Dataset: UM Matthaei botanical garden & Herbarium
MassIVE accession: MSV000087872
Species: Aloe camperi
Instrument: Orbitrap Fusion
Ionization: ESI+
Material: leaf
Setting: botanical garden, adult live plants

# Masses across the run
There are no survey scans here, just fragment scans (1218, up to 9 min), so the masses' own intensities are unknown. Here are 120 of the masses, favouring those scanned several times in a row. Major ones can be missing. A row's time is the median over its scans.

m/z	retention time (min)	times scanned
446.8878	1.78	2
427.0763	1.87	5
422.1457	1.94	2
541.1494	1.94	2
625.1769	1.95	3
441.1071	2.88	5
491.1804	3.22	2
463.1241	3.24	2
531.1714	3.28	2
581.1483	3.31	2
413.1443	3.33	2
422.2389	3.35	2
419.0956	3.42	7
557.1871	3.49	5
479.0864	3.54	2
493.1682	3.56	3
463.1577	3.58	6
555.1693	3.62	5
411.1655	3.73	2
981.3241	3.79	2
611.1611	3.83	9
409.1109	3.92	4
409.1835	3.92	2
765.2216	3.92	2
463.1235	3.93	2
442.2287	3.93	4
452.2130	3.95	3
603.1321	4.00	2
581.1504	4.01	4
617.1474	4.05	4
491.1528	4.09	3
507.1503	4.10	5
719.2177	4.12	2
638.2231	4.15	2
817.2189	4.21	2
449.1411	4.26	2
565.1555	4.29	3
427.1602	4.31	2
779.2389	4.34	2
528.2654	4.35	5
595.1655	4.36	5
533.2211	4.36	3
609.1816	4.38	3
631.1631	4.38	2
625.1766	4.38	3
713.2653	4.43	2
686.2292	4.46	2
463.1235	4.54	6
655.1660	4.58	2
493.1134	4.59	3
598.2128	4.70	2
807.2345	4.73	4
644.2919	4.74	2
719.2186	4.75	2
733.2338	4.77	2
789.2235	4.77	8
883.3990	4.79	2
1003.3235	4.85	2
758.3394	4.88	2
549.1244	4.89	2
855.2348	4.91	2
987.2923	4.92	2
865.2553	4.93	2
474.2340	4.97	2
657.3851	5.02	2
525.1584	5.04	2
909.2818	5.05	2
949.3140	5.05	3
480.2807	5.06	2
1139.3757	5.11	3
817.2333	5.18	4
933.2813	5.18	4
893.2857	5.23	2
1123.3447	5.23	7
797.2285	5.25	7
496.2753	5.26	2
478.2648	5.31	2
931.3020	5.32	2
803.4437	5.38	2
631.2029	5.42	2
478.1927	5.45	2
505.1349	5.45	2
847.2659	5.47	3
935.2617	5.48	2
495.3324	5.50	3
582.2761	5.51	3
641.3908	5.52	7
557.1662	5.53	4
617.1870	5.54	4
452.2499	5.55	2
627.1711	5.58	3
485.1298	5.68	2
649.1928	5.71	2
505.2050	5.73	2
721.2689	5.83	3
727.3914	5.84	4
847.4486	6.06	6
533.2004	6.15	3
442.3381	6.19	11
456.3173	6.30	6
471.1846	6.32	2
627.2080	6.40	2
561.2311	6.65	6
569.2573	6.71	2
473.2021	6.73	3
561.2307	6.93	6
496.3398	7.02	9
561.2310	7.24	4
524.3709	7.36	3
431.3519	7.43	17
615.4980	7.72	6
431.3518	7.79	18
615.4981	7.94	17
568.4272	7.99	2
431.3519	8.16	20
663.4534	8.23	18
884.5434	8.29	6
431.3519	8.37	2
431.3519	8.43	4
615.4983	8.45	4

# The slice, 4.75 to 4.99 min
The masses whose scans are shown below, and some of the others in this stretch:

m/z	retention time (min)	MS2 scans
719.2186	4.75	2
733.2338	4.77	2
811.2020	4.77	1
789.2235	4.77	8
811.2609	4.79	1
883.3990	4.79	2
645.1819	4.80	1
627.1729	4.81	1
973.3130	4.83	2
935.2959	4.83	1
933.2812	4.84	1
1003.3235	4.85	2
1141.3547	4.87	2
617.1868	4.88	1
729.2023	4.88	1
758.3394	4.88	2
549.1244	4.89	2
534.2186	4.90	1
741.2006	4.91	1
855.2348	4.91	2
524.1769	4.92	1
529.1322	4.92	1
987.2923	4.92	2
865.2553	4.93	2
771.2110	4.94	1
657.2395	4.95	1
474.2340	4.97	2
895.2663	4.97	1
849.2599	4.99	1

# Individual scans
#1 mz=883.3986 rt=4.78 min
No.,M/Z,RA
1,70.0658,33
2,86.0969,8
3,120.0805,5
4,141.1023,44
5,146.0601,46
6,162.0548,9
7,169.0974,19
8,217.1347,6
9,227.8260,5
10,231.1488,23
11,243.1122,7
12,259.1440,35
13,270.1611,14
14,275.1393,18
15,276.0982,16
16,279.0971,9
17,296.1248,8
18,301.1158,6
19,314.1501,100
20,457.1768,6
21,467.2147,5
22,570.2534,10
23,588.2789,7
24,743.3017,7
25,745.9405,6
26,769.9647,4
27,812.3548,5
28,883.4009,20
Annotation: Tentative composition C45H55N8O11+.
Peak assignments: 70.0658 C4H8N+ | 86.0969 C5H12N+ | 120.0805 C8H10N+ | 141.1023 C7H13N2O+ | 146.0601 C9H8NO+ | 162.0548 C9H8NO2+ | 169.0974 C8H13N2O2+ | 217.1347 C13H17N2O+ | 231.1488 C14H19N2O+ | 243.1122 C14H15N2O2+ | 259.1440 C15H19N2O2+ | 270.1611 C16H20N3O+ | 275.1393 C15H19N2O3+ | 279.0971 C13H15N2O5+ | 314.1501 C17H20N3O3+ | 743.3017 C38H43N6O10+ | 812.3548 C43H50N5O11+ loss of C2H5N3 | 883.4009 precursor

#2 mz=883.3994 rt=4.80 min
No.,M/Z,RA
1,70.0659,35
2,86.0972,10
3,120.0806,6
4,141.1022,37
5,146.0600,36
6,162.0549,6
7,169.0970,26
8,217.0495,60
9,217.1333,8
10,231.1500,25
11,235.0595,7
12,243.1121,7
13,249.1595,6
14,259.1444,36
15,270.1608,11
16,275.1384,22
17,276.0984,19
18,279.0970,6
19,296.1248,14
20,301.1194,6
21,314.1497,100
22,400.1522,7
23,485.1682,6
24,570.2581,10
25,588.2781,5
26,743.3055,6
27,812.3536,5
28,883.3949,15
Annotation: Tentative composition C45H55N8O11+.
Peak assignments: 70.0659 C4H8N+ | 86.0972 C5H12N+ | 120.0806 C8H10N+ | 141.1022 C7H13N2O+ | 146.0600 C9H8NO+ | 162.0549 C9H8NO2+ | 169.0970 C8H13N2O2+ | 217.0495 C12H9O4+ | 217.1333 C13H17N2O+ | 231.1500 C14H19N2O+ | 235.0595 C12H11O5+ | 243.1121 C14H15N2O2+ | 249.1595 C14H21N2O2+ | 259.1444 C15H19N2O2+ | 270.1608 C16H20N3O+ | 275.1384 C15H19N2O3+ | 279.0970 C13H15N2O5+ | 314.1497 C17H20N3O3+ | 812.3536 C43H50N5O11+ loss of C2H5N3 | 883.3949 precursor

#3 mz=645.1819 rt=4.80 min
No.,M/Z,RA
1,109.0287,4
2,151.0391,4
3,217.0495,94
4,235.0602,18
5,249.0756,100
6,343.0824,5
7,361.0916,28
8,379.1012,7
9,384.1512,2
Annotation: Tentative composition C29H34NaO15+. A better scan would help confirm this.
Peak assignments: 151.0391 C8H7O3+ | 217.0495 C12H9O4+ | 235.0602 C12H11O5+ | 249.0756 C13H13O5+ | 343.0824 C18H15O7+

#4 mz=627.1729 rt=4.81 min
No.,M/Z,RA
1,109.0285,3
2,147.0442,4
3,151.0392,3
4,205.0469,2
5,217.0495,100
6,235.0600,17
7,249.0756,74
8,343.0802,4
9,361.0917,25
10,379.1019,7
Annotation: Tentative composition C31H31O14+.
Peak assignments: 147.0442 C9H7O2+ | 217.0495 C12H9O4+ | 235.0600 C12H11O5+ | 249.0756 C13H13O5+ | 343.0802 C18H15O7+ | 361.0917 C18H17O8+ | 379.1019 C18H19O9+

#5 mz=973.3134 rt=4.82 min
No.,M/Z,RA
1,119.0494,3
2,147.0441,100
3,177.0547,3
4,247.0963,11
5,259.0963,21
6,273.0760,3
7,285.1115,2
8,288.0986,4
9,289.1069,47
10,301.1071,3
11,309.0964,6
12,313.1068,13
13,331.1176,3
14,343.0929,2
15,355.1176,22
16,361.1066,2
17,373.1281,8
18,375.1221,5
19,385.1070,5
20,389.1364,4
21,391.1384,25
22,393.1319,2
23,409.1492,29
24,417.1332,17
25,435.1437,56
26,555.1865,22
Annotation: Ion C50H53O20+, likely [M+H]+ of C50H52O20; structure open.
Peak assignments: 147.0441 C9H7O2+ | 247.0963 C14H15O4+ | 259.0963 C15H15O4+ | 289.1069 C16H17O5+ | 309.0964 C15H17O7+ | 313.1068 C18H17O5+ | 355.1176 C20H19O6+ | 373.1281 C20H21O7+ | 375.1221 C23H19O5+ | 385.1070 C24H17O5+ | 391.1384 C20H23O8+ | 409.1492 C20H25O9+ | 417.1332 C25H21O6+ | 435.1437 C25H23O7+ | 555.1865 C29H31O11+

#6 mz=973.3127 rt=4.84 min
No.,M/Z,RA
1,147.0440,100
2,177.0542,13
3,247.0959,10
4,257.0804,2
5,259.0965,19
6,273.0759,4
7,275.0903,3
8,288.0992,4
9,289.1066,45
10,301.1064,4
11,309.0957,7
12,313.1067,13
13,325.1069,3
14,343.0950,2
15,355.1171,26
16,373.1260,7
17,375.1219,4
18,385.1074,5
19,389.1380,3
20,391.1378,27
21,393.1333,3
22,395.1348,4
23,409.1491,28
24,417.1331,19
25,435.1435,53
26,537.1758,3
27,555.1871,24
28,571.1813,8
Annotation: Ion C50H53O20+, likely [M+H]+ of C50H52O20; structure open.
Peak assignments: 147.0440 C9H7O2+ | 177.0542 C10H9O3+ | 247.0959 C14H15O4+ | 259.0965 C15H15O4+ | 273.0759 C15H13O5+ | 289.1066 C16H17O5+ | 309.0957 C15H17O7+ | 313.1067 C18H17O5+ | 355.1171 C20H19O6+ | 375.1219 C23H19O5+ | 385.1074 C24H17O5+ | 391.1378 C20H23O8+ | 409.1491 C20H25O9+ | 417.1331 C25H21O6+ | 435.1435 C25H23O7+ | 555.1871 C29H31O11+ | 571.1813 C29H31O12+

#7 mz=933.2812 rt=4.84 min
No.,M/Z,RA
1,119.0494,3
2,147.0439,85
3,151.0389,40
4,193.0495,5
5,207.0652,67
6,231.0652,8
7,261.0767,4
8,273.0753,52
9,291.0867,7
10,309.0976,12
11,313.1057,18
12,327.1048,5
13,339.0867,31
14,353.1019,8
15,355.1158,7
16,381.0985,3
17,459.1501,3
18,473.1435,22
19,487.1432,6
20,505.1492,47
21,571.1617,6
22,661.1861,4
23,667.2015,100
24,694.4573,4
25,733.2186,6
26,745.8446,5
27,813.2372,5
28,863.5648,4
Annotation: Ion C47H49O20+, likely [M+H]+ of C47H48O20; structure open.
Peak assignments: 147.0439 C9H7O2+ | 151.0389 C8H7O3+ | 193.0495 C10H9O4+ | 207.0652 C11H11O4+ | 231.0652 C13H11O4+ | 273.0753 C15H13O5+ | 291.0867 C15H15O6+ | 309.0976 C15H17O7+ | 339.0867 C19H15O6+ | 353.1019 C20H17O6+ | 473.1435 C24H25O10+ | 487.1432 C21H27O13+ | 505.1492 C28H25O9+ | 571.1617 C32H27O10+ | 667.2015 C34H35O14+ | 733.2186 C31H41O20+ | 813.2372 C43H41O16+

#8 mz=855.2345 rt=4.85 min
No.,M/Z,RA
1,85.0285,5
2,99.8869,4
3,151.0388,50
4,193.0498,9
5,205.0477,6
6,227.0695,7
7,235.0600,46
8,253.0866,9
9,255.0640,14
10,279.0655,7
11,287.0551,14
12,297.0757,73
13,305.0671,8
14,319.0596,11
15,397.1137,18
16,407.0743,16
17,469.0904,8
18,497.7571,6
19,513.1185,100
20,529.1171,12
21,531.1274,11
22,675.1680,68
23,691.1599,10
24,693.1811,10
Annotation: Precursor loses C12H20O10 to 531.1274. Low-mass fragments fit 85.0285 C4H5O2+.

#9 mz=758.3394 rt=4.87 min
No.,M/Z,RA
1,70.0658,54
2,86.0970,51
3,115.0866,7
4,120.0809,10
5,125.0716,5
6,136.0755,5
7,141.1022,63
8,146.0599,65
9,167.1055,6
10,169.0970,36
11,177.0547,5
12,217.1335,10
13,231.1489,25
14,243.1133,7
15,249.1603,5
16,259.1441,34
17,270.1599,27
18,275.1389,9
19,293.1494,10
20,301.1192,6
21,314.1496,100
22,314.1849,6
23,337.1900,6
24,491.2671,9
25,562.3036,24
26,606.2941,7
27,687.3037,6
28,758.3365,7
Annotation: Low-mass fragments fit 125.0716 C6H9N2O+, 120.0809 C8H10N+, 115.0866 C5H11N2O+, 86.0970 C5H12N+, 70.0658 C4H8N+.

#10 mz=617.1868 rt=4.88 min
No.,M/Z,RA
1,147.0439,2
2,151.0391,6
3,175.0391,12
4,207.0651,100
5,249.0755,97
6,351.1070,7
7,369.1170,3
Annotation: Ion C30H33O14+, likely [M+H]+ of C30H32O14; structure open. Class: Cinnamic acids and derivatives.
Candidates for C30H32O14 [M+H]+, with the chance of each: 0.19 COc1cc(-c2c(C)cc(O)cc2OC2OC(COC(=O)C=Cc3cc(OC)c(O)c(OC)c3)C(O)C(O)C2O)oc(=O)c1 (in silico) | 0.81 other
Peak assignments: 151.0391 C8H7O3+ | 175.0391 C10H7O3+ | 207.0651 C11H11O4+ | 249.0755 C13H13O5+ | 351.1070 C17H19O8+

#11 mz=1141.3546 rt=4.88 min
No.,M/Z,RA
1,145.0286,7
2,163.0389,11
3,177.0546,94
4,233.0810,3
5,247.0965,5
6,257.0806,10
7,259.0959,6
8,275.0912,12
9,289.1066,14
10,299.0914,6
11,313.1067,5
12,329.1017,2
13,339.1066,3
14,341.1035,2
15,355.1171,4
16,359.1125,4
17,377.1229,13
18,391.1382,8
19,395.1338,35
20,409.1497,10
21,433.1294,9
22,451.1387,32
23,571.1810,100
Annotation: Tentative composition C58H61O24+.
Peak assignments: 145.0286 C9H5O2+ | 163.0389 C9H7O3+ | 177.0546 C10H9O3+ | 247.0965 C14H15O4+ | 257.0806 C15H13O4+ | 259.0959 C15H15O4+ | 275.0912 C15H15O5+ | 289.1066 C16H17O5+ | 299.0914 C17H15O5+ | 313.1067 C18H17O5+ | 355.1171 C20H19O6+ | 377.1229 C19H21O8+ | 391.1382 C20H23O8+ | 395.1338 C19H23O9+ | 409.1497 C20H25O9+ | 433.1294 C25H21O7+ | 451.1387 C25H23O8+

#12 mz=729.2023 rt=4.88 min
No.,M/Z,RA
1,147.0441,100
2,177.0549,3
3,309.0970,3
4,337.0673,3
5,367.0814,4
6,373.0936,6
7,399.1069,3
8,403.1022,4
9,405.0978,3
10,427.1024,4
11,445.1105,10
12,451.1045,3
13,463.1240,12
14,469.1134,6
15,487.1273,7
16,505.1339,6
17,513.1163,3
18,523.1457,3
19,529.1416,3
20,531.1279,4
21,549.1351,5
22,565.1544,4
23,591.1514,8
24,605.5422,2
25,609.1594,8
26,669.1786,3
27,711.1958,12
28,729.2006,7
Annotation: Ion C35H37O17+, likely [M+H]+ of C35H36O17; structure open.
Peak assignments: 147.0441 C9H7O2+ | 367.0814 C20H15O7+ | 373.0936 C19H17O8+ | 403.1022 C20H19O9+ | 463.1240 C22H23O11+ | 469.1134 C24H21O10+ | 487.1273 C17H27O16+ | 505.1339 C24H25O12+ | 591.1514 C31H27O12+ | 609.1594 C31H29O13+ | 711.1958 C35H35O16+ loss of H2O | 729.2006 precursor

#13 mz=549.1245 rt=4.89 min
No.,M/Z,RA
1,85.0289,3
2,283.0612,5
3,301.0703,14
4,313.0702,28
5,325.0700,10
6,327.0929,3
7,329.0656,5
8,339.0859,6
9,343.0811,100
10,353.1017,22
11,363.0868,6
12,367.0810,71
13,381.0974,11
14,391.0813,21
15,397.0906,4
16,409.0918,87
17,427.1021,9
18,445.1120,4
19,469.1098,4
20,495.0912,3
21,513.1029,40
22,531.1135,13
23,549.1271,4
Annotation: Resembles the [M+H]+ spectrum of Swertiajaponin (COc1cc2oc(-c3ccc(O)c(O)c3)cc(=O)c2c(O)c1C1OC(CO)C(O)C(O)C1O, m/z 463.1235); the precursor differs by +C3H2O3. Likely C25H24O14, observed as [M+H]+. The scaffold is a hypothesis.
Peak assignments: 283.0612 C16H11O5+ | 301.0703 C16H13O6+ | 313.0702 C17H13O6+ | 325.0700 C18H13O6+ | 339.0859 C19H15O6+ | 343.0811 C18H15O7+ | 353.1017 C20H17O6+ | 363.0868 C21H15O6+ | 367.0810 C20H15O7+ | 381.0974 C21H17O7+ | 391.0813 C22H15O7+ | 397.0906 C21H17O8+ | 409.0918 C22H17O8+ | 427.1021 C22H19O9+ | 445.1120 C22H21O10+ | 495.0912 C25H19O11+ loss of 3 H2O | 513.1029 C25H21O12+ loss of 2 H2O | 531.1135 C25H23O13+ loss of H2O | 549.1271 precursor

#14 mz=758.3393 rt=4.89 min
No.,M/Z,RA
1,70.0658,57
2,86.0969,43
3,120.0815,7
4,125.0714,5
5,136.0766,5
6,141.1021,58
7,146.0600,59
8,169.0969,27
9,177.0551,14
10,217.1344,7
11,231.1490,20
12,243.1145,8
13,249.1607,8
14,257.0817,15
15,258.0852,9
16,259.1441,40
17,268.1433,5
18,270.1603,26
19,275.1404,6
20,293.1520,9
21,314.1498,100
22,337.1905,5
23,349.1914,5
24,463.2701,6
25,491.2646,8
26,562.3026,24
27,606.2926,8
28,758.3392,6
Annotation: Low-mass fragments fit 136.0766 C8H10NO+, 120.0815 C8H10N+, 86.0969 C5H12N+, 70.0658 C4H8N+.

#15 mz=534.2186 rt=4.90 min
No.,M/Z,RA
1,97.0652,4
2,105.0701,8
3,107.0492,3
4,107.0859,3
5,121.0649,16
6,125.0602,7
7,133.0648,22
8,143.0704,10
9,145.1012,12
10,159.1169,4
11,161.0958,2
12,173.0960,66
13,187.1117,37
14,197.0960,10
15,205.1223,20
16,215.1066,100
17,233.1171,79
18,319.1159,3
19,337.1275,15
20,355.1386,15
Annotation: Ion C23H36NO13+, likely [M+NH4]+ of C23H32O13; structure open.
Peak assignments: 105.0701 C8H9+ | 121.0649 C8H9O+ | 125.0602 C7H9O2+ | 133.0648 C9H9O+ | 143.0704 C7H11O3+ | 145.1012 C11H13+ | 159.1169 C12H15+ | 173.0960 C12H13O+ | 187.1117 C13H15O+ | 197.0960 C14H13O+ | 205.1223 C13H17O2+ | 215.1066 C14H15O2+ | 233.1171 C14H17O3+ | 337.1275 C17H21O7+ | 355.1386 C17H23O8+

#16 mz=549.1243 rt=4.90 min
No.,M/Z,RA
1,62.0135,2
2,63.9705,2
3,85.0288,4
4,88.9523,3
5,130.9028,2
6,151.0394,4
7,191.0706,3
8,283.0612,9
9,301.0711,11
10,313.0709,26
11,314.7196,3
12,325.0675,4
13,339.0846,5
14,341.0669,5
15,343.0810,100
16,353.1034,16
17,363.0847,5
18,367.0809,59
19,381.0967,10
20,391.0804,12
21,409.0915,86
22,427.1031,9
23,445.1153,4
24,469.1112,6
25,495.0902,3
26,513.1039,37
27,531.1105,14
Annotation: Ion C25H25O14+, likely [M+H]+ of C25H24O14; structure open. Class: Flavonoids.
Candidates for C25H24O14 [M+H]+, with the chance of each: 0.16 COc1cc(-c2cc(=O)c3c(O)c(C4OC(COC(=O)CC(=O)O)C(O)C(O)C4O)c(O)cc3o2)ccc1O (in silico) | 0.03 COc1ccc(-c2cc(=O)c3c(O)c(C4OC(COC(=O)CC(=O)O)C(O)C(O)C4O)c(O)cc3o2)cc1O (in silico) | 0.81 other
Peak assignments: 85.0288 C4H5O2+ | 283.0612 C16H11O5+ | 301.0711 C16H13O6+ | 313.0709 C17H13O6+ | 341.0669 C18H13O7+ | 343.0810 C18H15O7+ | 353.1034 C20H17O6+ | 367.0809 C20H15O7+ | 381.0967 C21H17O7+ | 391.0804 C22H15O7+ | 409.0915 C22H17O8+ | 427.1031 C22H19O9+ | 445.1153 C22H21O10+ | 469.1112 C24H21O10+ loss of CH4O4 | 513.1039 C25H21O12+ loss of 2 H2O

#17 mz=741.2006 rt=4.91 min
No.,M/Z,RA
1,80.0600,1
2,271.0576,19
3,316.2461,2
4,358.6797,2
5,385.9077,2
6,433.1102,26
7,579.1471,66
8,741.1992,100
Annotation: Likely Aloenin B, COc1cc(-c2c(C)cc(OC3OC(CO)C(O)C(O)C3O)cc2OC2OC(CO)C(O)C(O)C2OC(=O)C=Cc2ccc(O)cc2)oc(=O)c1 or a close isomer (C34H38O17, [M+Na]+).
Candidates for C34H38O17 [M+Na]+, with the chance of each: 0.49 Aloenin B, COc1cc(-c2c(C)cc(OC3OC(CO)C(O)C(O)C3O)cc2OC2OC(CO)C(O)C(O)C2OC(=O)C=Cc2ccc(O)cc2)oc(=O)c1 | 0.51 other
Peak assignments: 271.0576 C13H12NaO5+ | 433.1102 C19H22NaO10+ | 579.1471 C28H28NaO12+ | 741.1992 precursor

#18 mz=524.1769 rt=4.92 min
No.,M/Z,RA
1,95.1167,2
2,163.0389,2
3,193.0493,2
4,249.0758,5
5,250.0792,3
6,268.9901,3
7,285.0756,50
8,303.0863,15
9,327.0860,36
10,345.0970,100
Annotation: Ion C24H30NO12+, likely [M+NH4]+ of C24H26O12; structure open. Class: Organooxygen compounds.
Peak assignments: 249.0758 C13H13O5+ | 285.0756 C16H13O5+ | 303.0863 C16H15O6+ | 327.0860 C18H15O6+ | 345.0970 C18H17O7+

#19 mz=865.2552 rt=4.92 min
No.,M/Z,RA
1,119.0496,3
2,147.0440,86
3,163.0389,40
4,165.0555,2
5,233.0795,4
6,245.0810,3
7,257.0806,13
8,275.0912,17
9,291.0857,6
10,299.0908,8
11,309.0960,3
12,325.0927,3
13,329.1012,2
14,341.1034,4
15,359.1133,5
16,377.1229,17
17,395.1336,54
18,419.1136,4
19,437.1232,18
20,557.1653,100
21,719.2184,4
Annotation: Ion C43H45O19+, likely [M+H]+ of C43H44O19; structure open. Class: Organooxygen compounds.
Peak assignments: 147.0440 C9H7O2+ | 163.0389 C9H7O3+ | 257.0806 C15H13O4+ | 275.0912 C15H15O5+ | 291.0857 C15H15O6+ | 299.0908 C17H15O5+ | 359.1133 C19H19O7+ | 377.1229 C19H21O8+ | 395.1336 C19H23O9+ | 437.1232 C24H21O8+ | 557.1653 C28H29O12+

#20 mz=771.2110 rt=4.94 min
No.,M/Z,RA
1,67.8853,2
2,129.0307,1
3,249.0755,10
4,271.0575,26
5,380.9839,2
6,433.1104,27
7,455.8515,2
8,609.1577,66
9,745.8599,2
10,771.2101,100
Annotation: Tentative composition C37H39O18+. A better scan would help confirm this.
Peak assignments: 249.0755 C13H13O5+ | 609.1577 C31H29O13+ | 771.2101 precursor

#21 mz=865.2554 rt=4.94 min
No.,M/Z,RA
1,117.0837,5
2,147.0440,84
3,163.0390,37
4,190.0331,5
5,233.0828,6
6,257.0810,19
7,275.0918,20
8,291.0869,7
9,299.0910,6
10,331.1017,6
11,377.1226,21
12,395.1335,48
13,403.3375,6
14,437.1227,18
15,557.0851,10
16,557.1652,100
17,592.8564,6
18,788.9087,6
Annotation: Ion C43H45O19+, likely [M+H]+ of C43H44O19; structure open. Class: Organooxygen compounds.
Peak assignments: 147.0440 C9H7O2+ | 163.0390 C9H7O3+ | 257.0810 C15H13O4+ | 275.0918 C15H15O5+ | 291.0869 C15H15O6+ | 299.0910 C17H15O5+ | 331.1017 C14H19O9+ | 377.1226 C19H21O8+ | 395.1335 C19H23O9+ | 437.1227 C24H21O8+ | 557.1652 C28H29O12+

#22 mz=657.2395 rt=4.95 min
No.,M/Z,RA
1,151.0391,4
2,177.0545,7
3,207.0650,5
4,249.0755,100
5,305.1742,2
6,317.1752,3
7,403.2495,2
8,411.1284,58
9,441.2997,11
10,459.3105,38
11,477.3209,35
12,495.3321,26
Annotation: Tentative composition C30H41O16+. A better scan would help confirm this.
Peak assignments: 177.0545 C10H9O3+ | 207.0650 C11H11O4+ | 249.0755 C13H13O5+ | 411.1284 C19H23O10+

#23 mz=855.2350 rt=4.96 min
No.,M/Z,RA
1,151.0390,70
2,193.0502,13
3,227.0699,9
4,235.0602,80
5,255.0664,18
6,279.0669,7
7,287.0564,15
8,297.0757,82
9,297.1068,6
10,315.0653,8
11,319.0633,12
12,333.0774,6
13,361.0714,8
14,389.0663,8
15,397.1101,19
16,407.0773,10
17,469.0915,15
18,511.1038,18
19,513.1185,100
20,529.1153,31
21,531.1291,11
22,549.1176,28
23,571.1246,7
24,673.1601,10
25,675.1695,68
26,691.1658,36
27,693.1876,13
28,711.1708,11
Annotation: Precursor loses C6H12O6 to 675.1695, C12H20O10 to 531.1291.

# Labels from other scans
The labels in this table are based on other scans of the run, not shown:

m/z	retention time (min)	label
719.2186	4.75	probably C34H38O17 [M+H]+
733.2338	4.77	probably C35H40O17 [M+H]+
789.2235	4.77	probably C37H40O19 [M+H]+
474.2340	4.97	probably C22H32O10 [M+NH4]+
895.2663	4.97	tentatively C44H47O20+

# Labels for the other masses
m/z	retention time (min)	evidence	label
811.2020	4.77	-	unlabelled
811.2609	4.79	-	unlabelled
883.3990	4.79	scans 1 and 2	tentatively C45H55N8O11+
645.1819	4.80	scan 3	tentatively C29H34NaO15+
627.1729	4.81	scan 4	tentatively C31H31O14+
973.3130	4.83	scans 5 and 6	probably C50H52O20 [M+H]+
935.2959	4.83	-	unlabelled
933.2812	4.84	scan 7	probably C47H48O20 [M+H]+
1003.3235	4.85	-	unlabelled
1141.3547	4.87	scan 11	tentatively C58H61O24+
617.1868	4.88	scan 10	probably C30H32O14 [M+H]+
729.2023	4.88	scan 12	probably C35H36O17 [M+H]+
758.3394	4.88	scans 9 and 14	unlabelled
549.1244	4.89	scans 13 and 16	probably C25H24O14 [M+H]+
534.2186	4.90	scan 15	probably C23H32O13 [M+NH4]+
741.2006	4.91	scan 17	likely Aloenin B or an isomer, C34H38O17 [M+Na]+
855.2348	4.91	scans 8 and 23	unlabelled
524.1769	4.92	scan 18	probably C24H26O12 [M+NH4]+
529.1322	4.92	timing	probably [M+Na]+ of the molecule that gives 524.1769 (C24H26O12)
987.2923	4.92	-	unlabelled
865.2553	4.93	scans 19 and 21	probably C43H44O19 [M+H]+
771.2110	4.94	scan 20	tentatively C37H39O18+
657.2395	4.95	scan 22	tentatively C30H41O16+
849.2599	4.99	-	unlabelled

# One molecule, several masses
- At 4.92 min, 2 masses probably come from one molecule, C24H26O12: 524.1769 [M+NH4]+ and 529.1322 [M+Na]+.